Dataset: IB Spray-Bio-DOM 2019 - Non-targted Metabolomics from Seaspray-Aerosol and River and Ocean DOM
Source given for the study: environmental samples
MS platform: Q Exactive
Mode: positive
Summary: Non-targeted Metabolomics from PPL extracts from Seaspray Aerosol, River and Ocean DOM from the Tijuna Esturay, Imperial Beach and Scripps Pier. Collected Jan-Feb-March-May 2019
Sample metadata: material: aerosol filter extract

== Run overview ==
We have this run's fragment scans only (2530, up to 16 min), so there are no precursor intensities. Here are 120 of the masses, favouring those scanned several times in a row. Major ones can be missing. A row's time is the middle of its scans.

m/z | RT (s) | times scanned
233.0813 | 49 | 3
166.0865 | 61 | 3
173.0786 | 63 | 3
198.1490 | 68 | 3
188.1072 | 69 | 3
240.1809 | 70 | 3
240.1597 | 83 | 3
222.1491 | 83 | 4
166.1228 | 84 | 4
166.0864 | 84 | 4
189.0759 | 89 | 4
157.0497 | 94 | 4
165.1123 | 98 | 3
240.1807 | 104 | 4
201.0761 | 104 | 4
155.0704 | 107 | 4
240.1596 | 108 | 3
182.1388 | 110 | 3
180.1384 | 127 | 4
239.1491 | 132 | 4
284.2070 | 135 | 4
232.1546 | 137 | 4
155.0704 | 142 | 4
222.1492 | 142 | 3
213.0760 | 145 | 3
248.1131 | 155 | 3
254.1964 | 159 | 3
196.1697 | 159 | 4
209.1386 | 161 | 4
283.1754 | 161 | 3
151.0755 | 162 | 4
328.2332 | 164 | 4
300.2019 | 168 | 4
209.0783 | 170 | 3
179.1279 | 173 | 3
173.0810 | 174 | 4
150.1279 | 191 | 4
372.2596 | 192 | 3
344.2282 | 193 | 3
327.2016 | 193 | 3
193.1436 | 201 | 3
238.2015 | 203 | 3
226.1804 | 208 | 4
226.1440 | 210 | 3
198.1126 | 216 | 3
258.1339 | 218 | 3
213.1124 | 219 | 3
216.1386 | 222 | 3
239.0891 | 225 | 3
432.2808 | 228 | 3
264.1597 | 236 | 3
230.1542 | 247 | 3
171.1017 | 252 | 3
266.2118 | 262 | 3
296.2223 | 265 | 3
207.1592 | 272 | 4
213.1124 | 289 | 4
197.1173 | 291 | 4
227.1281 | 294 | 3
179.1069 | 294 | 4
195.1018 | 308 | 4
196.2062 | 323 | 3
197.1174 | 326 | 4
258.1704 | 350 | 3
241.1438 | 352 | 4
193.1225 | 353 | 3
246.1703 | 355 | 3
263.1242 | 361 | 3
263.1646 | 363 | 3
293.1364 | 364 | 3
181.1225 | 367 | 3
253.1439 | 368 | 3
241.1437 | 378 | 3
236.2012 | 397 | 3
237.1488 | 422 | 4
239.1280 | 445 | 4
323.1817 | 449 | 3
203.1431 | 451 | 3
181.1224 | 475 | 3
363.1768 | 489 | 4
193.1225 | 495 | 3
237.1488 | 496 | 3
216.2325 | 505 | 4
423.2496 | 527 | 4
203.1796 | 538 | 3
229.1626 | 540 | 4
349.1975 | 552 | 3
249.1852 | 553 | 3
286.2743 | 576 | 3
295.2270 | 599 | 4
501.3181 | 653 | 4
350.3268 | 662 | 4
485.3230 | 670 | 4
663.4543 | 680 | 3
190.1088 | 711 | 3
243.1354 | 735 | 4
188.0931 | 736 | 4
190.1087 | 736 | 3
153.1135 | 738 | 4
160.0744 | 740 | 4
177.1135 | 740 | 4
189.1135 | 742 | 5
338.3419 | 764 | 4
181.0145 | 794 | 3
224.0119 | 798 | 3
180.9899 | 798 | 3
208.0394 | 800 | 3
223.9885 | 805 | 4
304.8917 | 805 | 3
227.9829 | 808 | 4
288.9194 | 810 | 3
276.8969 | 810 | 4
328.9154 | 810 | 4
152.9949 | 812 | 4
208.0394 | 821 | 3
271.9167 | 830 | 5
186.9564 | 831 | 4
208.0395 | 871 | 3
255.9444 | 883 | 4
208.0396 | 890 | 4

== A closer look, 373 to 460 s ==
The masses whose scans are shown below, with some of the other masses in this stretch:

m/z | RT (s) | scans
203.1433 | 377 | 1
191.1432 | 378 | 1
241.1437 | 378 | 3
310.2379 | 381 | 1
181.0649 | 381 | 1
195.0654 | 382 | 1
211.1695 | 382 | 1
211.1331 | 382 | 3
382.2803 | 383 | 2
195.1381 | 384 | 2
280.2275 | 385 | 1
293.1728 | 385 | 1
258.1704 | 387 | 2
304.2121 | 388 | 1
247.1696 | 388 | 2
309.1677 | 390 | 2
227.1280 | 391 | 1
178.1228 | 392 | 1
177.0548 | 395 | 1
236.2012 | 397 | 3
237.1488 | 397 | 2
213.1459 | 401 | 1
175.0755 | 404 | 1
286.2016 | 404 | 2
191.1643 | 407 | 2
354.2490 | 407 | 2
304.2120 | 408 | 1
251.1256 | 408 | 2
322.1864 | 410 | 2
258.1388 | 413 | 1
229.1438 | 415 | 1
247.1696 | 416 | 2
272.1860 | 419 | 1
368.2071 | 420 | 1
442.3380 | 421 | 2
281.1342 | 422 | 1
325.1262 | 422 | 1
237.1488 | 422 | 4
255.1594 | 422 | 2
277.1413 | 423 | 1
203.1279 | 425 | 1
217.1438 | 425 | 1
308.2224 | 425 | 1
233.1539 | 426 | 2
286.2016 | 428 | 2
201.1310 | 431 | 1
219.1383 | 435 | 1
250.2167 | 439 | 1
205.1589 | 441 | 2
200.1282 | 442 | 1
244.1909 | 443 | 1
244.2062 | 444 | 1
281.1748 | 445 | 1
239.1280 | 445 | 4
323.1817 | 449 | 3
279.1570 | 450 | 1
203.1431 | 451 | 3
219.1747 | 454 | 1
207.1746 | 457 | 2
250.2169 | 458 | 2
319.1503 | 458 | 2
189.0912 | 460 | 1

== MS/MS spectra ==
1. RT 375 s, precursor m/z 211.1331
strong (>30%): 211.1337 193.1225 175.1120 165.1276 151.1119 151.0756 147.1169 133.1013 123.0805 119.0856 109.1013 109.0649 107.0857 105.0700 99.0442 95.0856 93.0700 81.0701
C12H19O3+; most likely C12H18O3 as [M+H]+. No structure assigned. Estimated probability 0.83.
Fragment ions: 81.0701: C6H9+; 93.0700: C7H9+; 95.0856: C7H11+; 99.0442: C5H7O2+; 105.0700: C8H9+; 107.0857: C8H11+; 109.0649: C7H9O+; 109.1013: C8H13+; 119.0856: C9H11+; 147.1169: C11H15+; 151.0756: C9H11O2+; 151.1119: C10H15O+; 165.1276: C11H17O+; 175.1120: C12H15O+; 193.1225: C12H17O2+; 211.1337: C12H19O3+ precursor

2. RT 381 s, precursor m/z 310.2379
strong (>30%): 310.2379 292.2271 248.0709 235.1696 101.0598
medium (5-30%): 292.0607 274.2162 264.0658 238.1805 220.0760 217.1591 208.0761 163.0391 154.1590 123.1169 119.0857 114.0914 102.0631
Ion formula probably C18H32NO3+. Estimated probability 0.87.
Fragment ions: 101.0598: C5H9O2+; 114.0914: C6H12NO+; 119.0857: C9H11+; 123.1169: C9H15+; 154.1590: C10H20N+; 217.1591: C15H21O+; 235.1696: C15H23O2+; 238.1805: C14H24NO2+; 274.2162: C18H28NO+; 292.2271: C18H30NO2+; 310.2379: C18H32NO3+ precursor

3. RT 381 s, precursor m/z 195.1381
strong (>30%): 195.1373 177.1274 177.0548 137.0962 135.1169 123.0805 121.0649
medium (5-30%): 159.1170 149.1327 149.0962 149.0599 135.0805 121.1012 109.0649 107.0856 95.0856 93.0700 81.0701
Composition C12H19O2+; not identified further. Estimated probability 1.00.
Fragment ions: 81.0701: C6H9+; 93.0700: C7H9+; 95.0856: C7H11+; 107.0856: C8H11+; 109.0649: C7H9O+; 121.0649: C8H9O+; 135.0805: C9H11O+; 135.1169: C10H15+; 137.0962: C9H13O+; 149.0962: C10H13O+; 149.1327: C11H17+; 159.1170: C12H15+; 177.1274: C12H17O+; 195.1373: C12H19O2+ precursor

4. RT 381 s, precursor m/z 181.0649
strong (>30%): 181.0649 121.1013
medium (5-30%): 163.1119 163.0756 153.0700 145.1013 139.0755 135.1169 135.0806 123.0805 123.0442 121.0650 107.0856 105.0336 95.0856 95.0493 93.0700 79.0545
Ion formula probably C13H9O+.

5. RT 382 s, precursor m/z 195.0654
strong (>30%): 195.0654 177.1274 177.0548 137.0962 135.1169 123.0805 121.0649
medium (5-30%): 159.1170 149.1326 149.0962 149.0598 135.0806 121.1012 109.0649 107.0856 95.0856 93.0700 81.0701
C10H11O4+; most likely C10H10O4 as [M+H]+. No structure assigned. Estimated probability 0.82.
Fragment ions: 81.0701: C6H9+; 93.0700: C7H9+; 95.0856: C7H11+; 107.0856: C8H11+; 109.0649: C7H9O+; 121.0649: C8H9O+; 149.0598: C9H9O2+; 177.0548: C10H9O3+; 195.0654: C10H11O4+ precursor

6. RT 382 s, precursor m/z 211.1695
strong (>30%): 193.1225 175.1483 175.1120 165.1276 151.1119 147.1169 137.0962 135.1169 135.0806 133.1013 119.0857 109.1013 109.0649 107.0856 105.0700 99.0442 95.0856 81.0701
C13H23O2+; most likely C13H22O2 as [M+H]+. No structure assigned. Estimated probability 0.86.
Fragment ions: 81.0701: C6H9+; 95.0856: C7H11+; 99.0442: C5H7O2+; 105.0700: C8H9+; 107.0856: C8H11+; 109.0649: C7H9O+; 109.1013: C8H13+; 135.1169: C10H15+; 137.0962: C9H13O+; 147.1169: C11H15+; 151.1119: C10H15O+; 165.1276: C11H17O+; 175.1483: C13H19+

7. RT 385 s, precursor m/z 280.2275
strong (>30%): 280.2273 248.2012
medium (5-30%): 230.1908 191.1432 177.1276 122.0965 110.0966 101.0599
C17H30NO2+; most likely C17H29NO2 as [M+H]+. No structure assigned. Estimated probability 0.75.
Fragment ions: 101.0599: C5H9O2+; 110.0966: C7H12N+; 122.0965: C8H12N+; 177.1276: C12H17O+; 191.1432: C13H19O+; 230.1908: C16H24N+; 248.2012: C16H26NO+; 280.2273: C17H30NO2+ precursor

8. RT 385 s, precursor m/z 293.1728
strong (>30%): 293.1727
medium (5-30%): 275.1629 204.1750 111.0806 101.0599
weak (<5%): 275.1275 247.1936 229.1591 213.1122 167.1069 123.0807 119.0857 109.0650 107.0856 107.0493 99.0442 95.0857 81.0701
C15H26NaO4+; most likely C15H26O4 as [M+Na]+. No structure assigned. Estimated probability 0.82.
Fragment ions: 81.0701: C6H9+; 95.0857: C7H11+; 99.0442: C5H7O2+; 101.0599: C5H9O2+; 107.0493: C7H7O+; 107.0856: C8H11+; 109.0650: C7H9O+; 111.0806: C7H11O+; 119.0857: C9H11+; 167.1069: C10H15O2+; 213.1122: C11H17O4+; 275.1629: C15H24NaO3+; 293.1727: C15H26NaO4+ precursor

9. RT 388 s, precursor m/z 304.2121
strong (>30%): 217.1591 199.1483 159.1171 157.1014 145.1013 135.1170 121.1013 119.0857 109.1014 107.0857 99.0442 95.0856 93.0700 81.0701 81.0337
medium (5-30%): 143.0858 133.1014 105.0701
Ion formula probably C15H30NO5+. The call may need more than this one scan. Estimated probability 0.75.
Fragment ions: 81.0337: C5H5O+; 81.0701: C6H9+; 93.0700: C7H9+; 95.0856: C7H11+; 99.0442: C5H7O2+; 105.0701: C8H9+; 107.0857: C8H11+; 109.1014: C8H13+; 119.0857: C9H11+; 135.1170: C10H15+; 143.0858: C11H11+; 145.1013: C11H13+; 157.1014: C12H13+; 159.1171: C12H15+

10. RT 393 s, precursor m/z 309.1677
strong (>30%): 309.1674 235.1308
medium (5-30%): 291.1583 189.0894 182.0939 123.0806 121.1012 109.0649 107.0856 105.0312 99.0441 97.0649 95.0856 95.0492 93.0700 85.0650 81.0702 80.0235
Ion formula probably C15H26NaO5+. Estimated probability 0.65.
Fragment ions: 81.0702: C6H9+; 85.0650: C5H9O+; 93.0700: C7H9+; 95.0492: C6H7O+; 95.0856: C7H11+; 97.0649: C6H9O+; 99.0441: C5H7O2+; 105.0312: C5H6NaO+; 107.0856: C8H11+; 109.0649: C7H9O+; 182.0939: C10H14O3+•; 189.0894: C10H14NaO2+; 235.1308: C12H20NaO3+; 309.1674: C15H26NaO5+ precursor

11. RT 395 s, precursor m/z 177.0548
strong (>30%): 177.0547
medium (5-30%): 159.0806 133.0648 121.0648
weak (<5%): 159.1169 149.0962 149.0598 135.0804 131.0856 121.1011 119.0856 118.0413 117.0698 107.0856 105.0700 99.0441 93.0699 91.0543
C10H9O3+; most likely C10H8O3 as [M+H]+. No structure assigned. Estimated probability 0.74.
Chance of each structure for C10H8O3 [M+H]+: herniarin, COc1ccc2ccc(=O)oc2c1 0.06; 6-methoxycoumarin, COc1ccc2oc(=O)ccc2c1 0.05; not listed 0.89
Fragment ions: 91.0543: C7H7+; 93.0699: C7H9+; 105.0700: C8H9+; 118.0413: C8H6O+•; 121.0648: C8H9O+; 133.0648: C9H9O+; 149.0598: C9H9O2+; 177.0547: C10H9O3+ precursor

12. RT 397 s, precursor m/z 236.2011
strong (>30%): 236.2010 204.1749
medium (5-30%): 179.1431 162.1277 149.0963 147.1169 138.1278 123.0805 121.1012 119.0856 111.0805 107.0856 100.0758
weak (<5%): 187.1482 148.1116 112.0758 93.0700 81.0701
Composition C15H26NO+; not identified further. Estimated probability 0.99.
Fragment ions: 81.0701: C6H9+; 93.0700: C7H9+; 100.0758: C5H10NO+; 107.0856: C8H11+; 111.0805: C7H11O+; 112.0758: C6H10NO+; 119.0856: C9H11+; 138.1278: C9H16N+; 147.1169: C11H15+; 148.1116: C10H14N+; 149.0963: C10H13O+; 162.1277: C11H16N+; 179.1431: C12H19O+; 187.1482: C14H19+; 204.1749: C14H22N+; 236.2010: C15H26NO+ precursor

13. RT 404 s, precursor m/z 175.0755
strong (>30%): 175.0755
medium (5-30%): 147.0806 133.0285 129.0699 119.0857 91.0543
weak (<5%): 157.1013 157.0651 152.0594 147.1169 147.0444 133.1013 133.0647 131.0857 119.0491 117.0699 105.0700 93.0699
Composition C11H11O2+; not identified further. Estimated probability 0.99.
Fragment ions: 91.0543: C7H7+; 93.0699: C7H9+; 105.0700: C8H9+; 117.0699: C9H9+; 119.0491: C8H7O+; 119.0857: C9H11+; 129.0699: C10H9+; 131.0857: C10H11+; 133.0285: C8H5O2+; 133.0647: C9H9O+; 147.0444: C9H7O2+; 147.0806: C10H11O+; 157.0651: C11H9O+; 175.0755: C11H11O2+ precursor

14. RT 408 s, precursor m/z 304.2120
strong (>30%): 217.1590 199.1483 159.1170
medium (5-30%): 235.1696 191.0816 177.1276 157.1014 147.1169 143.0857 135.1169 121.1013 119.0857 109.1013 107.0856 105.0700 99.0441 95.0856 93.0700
Composition C15H30NO5+; not identified further. This ion alone may not settle the call. Estimated probability 0.93.
Fragment ions: 93.0700: C7H9+; 95.0856: C7H11+; 99.0441: C5H7O2+; 105.0700: C8H9+; 107.0856: C8H11+; 109.1013: C8H13+; 119.0857: C9H11+; 135.1169: C10H15+; 143.0857: C11H11+; 147.1169: C11H15+; 157.1014: C12H13+; 159.1170: C12H15+; 177.1276: C12H17O+

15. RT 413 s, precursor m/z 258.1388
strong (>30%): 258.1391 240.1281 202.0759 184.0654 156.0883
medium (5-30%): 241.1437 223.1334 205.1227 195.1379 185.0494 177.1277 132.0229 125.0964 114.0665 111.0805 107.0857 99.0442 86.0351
Formula C10H19N5OS, ion [M+H]+. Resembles Terbutrynesulfoxide (C(C)Nc1nc(NC(C)(C)C)nc(S(C)=O)n1) but not peak for peak; possibly an isomer.
Fragment ions: 114.0665: C4H8N3O+; 132.0229: C3H6N3OS+; 156.0883: C5H10N5O+; 184.0654: C6H10N5S+; 185.0494: C6H9N4OS+; 202.0759: C6H12N5OS+; 240.1281: C10H18N5S+; 258.1391: C10H20N5OS+ precursor

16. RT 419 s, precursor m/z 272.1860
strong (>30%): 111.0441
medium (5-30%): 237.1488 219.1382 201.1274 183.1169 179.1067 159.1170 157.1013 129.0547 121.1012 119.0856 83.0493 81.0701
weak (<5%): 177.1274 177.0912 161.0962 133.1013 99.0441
Composition C14H26NO4+; not identified further. Estimated probability 1.00.
Fragment ions: 81.0701: C6H9+; 83.0493: C5H7O+; 99.0441: C5H7O2+; 111.0441: C6H7O2+; 119.0856: C9H11+; 129.0547: C6H9O3+; 157.1013: C12H13+; 159.1170: C12H15+; 161.0962: C11H13O+; 177.0912: C11H13O2+; 177.1274: C12H17O+; 179.1067: C11H15O2+; 183.1169: C14H15+; 201.1274: C14H17O+; 219.1382: C14H19O2+; 237.1488: C14H21O3+

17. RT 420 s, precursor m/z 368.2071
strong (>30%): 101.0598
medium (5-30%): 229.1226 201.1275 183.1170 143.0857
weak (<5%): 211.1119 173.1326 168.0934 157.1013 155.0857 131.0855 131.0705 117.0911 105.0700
C19H30NO6+; most likely C19H26O6 as [M+NH4]+. No structure assigned. Estimated probability 0.94. Likely class: Prenol lipids.
Chance of each structure for C19H26O6 [M+NH4]+: Arctiopikrin, C=C1C(=O)OC2C=C(CO)CCC=C(C)CC(OC(=O)C(C)CO)C12 0.33; C=C(C)C(=O)OC1CC(CO)=CCCC(CO)CC2OC(=O)C(=C)C12 0.15; C=C(C)C(=O)OC1C(CO)CCCC=C(CO)CC2OC(=O)C(=C)C21 0.10; C=C(C)C(=O)OC1C(C(C)CCCO)=C(CO)CC2OC(=O)C(=C)C21 0.05; not listed 0.37
Fragment ions: 101.0598: C5H9O2+; 117.0911: C6H13O2+; 143.0857: C11H11+; 183.1170: C14H15+; 201.1275: C14H17O+

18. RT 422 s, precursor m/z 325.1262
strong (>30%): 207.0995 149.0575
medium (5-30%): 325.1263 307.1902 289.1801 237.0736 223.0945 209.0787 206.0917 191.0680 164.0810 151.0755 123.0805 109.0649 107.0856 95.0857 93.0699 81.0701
Fragments with one fitting formula: 151.0755 C9H11O2+, 109.0649 C7H9O+, 107.0856 C8H11+, 95.0857 C7H11+, 93.0699 C7H9+, 81.0701 C6H9+. Ranked ion formulas (unconfirmed): C14H22NaO7+ 0.19. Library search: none.

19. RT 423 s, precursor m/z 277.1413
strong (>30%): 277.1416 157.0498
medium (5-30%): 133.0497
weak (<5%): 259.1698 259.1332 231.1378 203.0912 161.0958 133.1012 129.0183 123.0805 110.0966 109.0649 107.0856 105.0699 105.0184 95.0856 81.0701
C14H22NaO4+; most likely C14H22O4 as [M+Na]+. No structure assigned. Estimated probability 0.74.
Fragment ions: 81.0701: C6H9+; 95.0856: C7H11+; 105.0184: C3H5O4+; 105.0699: C8H9+; 107.0856: C8H11+; 109.0649: C7H9O+; 129.0183: C5H5O4+; 133.0497: C5H9O4+; 157.0498: C7H9O4+; 161.0958: C11H13O+; 277.1416: C14H22NaO4+ precursor

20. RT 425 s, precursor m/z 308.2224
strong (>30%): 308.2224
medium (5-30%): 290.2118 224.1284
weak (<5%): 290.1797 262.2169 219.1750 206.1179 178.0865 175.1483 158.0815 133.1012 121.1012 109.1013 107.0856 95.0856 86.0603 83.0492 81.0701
Composition C18H30NO3+; not identified further. Estimated probability 0.98.
Fragment ions: 81.0701: C6H9+; 83.0492: C5H7O+; 86.0603: C4H8NO+; 95.0856: C7H11+; 107.0856: C8H11+; 109.1013: C8H13+; 158.0815: C7H12NO3+; 175.1483: C13H19+; 178.0865: C10H12NO2+; 206.1179: C12H16NO2+; 219.1750: C15H23O+; 224.1284: C12H18NO3+; 262.2169: C17H28NO+; 290.2118: C18H28NO2+; 308.2224: C18H30NO3+ precursor

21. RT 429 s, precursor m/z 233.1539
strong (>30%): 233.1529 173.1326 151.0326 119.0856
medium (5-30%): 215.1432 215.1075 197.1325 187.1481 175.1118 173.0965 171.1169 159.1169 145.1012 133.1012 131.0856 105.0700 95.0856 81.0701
Composition C15H21O2+; not identified further. Estimated probability 1.00.
Fragment ions: 81.0701: C6H9+; 95.0856: C7H11+; 105.0700: C8H9+; 119.0856: C9H11+; 131.0856: C10H11+; 145.1012: C11H13+; 159.1169: C12H15+; 171.1169: C13H15+; 173.0965: C12H13O+; 173.1326: C13H17+; 175.1118: C12H15O+; 187.1481: C14H19+; 197.1325: C15H17+; 215.1432: C15H19O+; 233.1529: C15H21O2+ precursor

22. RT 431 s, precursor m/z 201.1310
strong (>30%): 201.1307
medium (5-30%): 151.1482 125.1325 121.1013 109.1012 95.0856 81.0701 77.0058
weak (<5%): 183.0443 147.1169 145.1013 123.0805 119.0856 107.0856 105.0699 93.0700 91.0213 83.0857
Composition C11H21OS+; not identified further. Estimated probability 0.99.
Fragment ions: 77.0058: C2H5OS+; 81.0701: C6H9+; 83.0857: C6H11+; 91.0213: C3H7OS+; 93.0700: C7H9+; 95.0856: C7H11+; 105.0699: C8H9+; 107.0856: C8H11+; 109.1012: C8H13+; 119.0856: C9H11+; 125.1325: C9H17+; 147.1169: C11H15+; 151.1482: C11H19+; 201.1307: C11H21OS+ precursor

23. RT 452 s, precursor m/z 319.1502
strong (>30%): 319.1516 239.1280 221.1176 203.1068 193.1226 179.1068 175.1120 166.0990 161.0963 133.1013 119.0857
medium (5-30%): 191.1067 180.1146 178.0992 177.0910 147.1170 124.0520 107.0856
Ion formula probably C16H24NaO5+. Estimated probability 0.63.
Fragment ions: 107.0856: C8H11+; 119.0857: C9H11+; 124.0520: C7H8O2+•; 147.1170: C11H15+; 161.0963: C11H13O+; 166.0990: C10H14O2+•; 175.1120: C12H15O+; 177.0910: C11H13O2+; 178.0992: C11H14O2+•; 179.1068: C11H15O2+; 180.1146: C11H16O2+•; 191.1067: C12H15O2+; 193.1226: C12H17O2+; 203.1068: C13H15O2+; 221.1176: C13H17O3+; 239.1280: C13H19O4+; 319.1516: C16H24NaO5+ precursor

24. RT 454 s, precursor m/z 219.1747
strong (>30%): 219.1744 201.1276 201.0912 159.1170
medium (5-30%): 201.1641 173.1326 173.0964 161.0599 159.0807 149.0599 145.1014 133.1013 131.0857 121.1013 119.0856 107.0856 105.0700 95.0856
Composition C15H23O+; not identified further. Estimated probability 1.00.
Fragment ions: 95.0856: C7H11+; 105.0700: C8H9+; 107.0856: C8H11+; 119.0856: C9H11+; 131.0857: C10H11+; 145.1014: C11H13+; 159.1170: C12H15+; 173.1326: C13H17+; 201.1641: C15H21+; 219.1744: C15H23O+ precursor

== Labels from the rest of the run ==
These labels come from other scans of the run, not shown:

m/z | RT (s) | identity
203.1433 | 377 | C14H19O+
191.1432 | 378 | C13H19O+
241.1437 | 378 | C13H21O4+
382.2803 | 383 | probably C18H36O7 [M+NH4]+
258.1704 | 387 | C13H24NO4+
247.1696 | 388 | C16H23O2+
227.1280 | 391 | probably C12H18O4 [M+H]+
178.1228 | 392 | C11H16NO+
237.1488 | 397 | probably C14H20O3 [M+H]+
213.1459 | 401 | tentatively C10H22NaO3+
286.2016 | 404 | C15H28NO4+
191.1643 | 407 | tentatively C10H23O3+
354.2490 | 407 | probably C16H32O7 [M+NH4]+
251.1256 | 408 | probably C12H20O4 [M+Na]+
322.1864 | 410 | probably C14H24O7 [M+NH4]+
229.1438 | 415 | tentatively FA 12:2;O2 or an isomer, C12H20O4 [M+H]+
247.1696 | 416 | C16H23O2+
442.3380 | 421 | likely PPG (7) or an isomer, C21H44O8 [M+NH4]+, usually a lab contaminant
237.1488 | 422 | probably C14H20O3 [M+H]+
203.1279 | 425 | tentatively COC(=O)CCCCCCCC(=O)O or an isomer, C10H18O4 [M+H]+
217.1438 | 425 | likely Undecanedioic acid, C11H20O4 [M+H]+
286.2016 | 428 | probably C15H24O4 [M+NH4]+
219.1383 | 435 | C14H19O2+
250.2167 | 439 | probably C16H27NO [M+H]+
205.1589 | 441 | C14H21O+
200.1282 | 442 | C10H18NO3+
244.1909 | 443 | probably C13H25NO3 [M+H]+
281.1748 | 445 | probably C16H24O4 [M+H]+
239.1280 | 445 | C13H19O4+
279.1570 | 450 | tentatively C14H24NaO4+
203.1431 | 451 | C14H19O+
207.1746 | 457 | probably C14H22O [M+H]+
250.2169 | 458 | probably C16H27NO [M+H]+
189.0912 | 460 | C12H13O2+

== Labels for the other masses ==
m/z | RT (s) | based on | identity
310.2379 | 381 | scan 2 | tentatively C18H32NO3+
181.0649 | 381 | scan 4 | tentatively C13H9O+
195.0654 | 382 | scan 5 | probably C10H10O4 [M+H]+
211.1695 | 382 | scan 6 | probably C13H22O2 [M+H]+
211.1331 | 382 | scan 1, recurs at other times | probably C12H18O3 [M+H]+ (perhaps background, or a peak's tail)
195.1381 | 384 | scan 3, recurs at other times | C12H19O2+ (perhaps background, or a peak's tail)
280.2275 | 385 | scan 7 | probably C17H29NO2 [M+H]+
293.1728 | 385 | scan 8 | probably C15H26O4 [M+Na]+
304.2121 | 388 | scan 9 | tentatively C15H30NO5+
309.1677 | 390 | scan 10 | tentatively C15H26NaO5+
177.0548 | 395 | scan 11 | probably C10H8O3 [M+H]+
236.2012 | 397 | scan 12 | C15H26NO+
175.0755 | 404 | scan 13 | C11H11O2+
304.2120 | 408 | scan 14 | probably C15H30NO5+
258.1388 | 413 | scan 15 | tentatively Terbutrynesulfoxide or an isomer, C10H19N5OS [M+H]+
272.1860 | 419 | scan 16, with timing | probably [M+NH4]+ of the molecule that gives 277.1413 (C14H22O4)
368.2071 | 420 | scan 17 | probably C19H26O6 [M+NH4]+
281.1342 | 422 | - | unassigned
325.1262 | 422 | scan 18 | unassigned
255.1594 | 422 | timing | probably [M+H]+ of the molecule that gives 277.1413 (C14H22O4)
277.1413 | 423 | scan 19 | probably C14H22O4 [M+Na]+
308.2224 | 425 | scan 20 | C18H30NO3+
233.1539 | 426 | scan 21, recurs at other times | C15H21O2+ (perhaps background, or a peak's tail)
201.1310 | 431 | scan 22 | C11H21OS+
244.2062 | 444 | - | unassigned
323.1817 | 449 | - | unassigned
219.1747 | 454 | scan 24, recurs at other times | C15H23O+ (perhaps background, or a peak's tail)
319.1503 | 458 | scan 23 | tentatively C16H24NaO5+

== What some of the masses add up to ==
- At 423 s, 3 masses probably come from one molecule, C14H22O4: 277.1413 [M+Na]+, 255.1594 [M+H]+ and 272.1860 [M+NH4]+.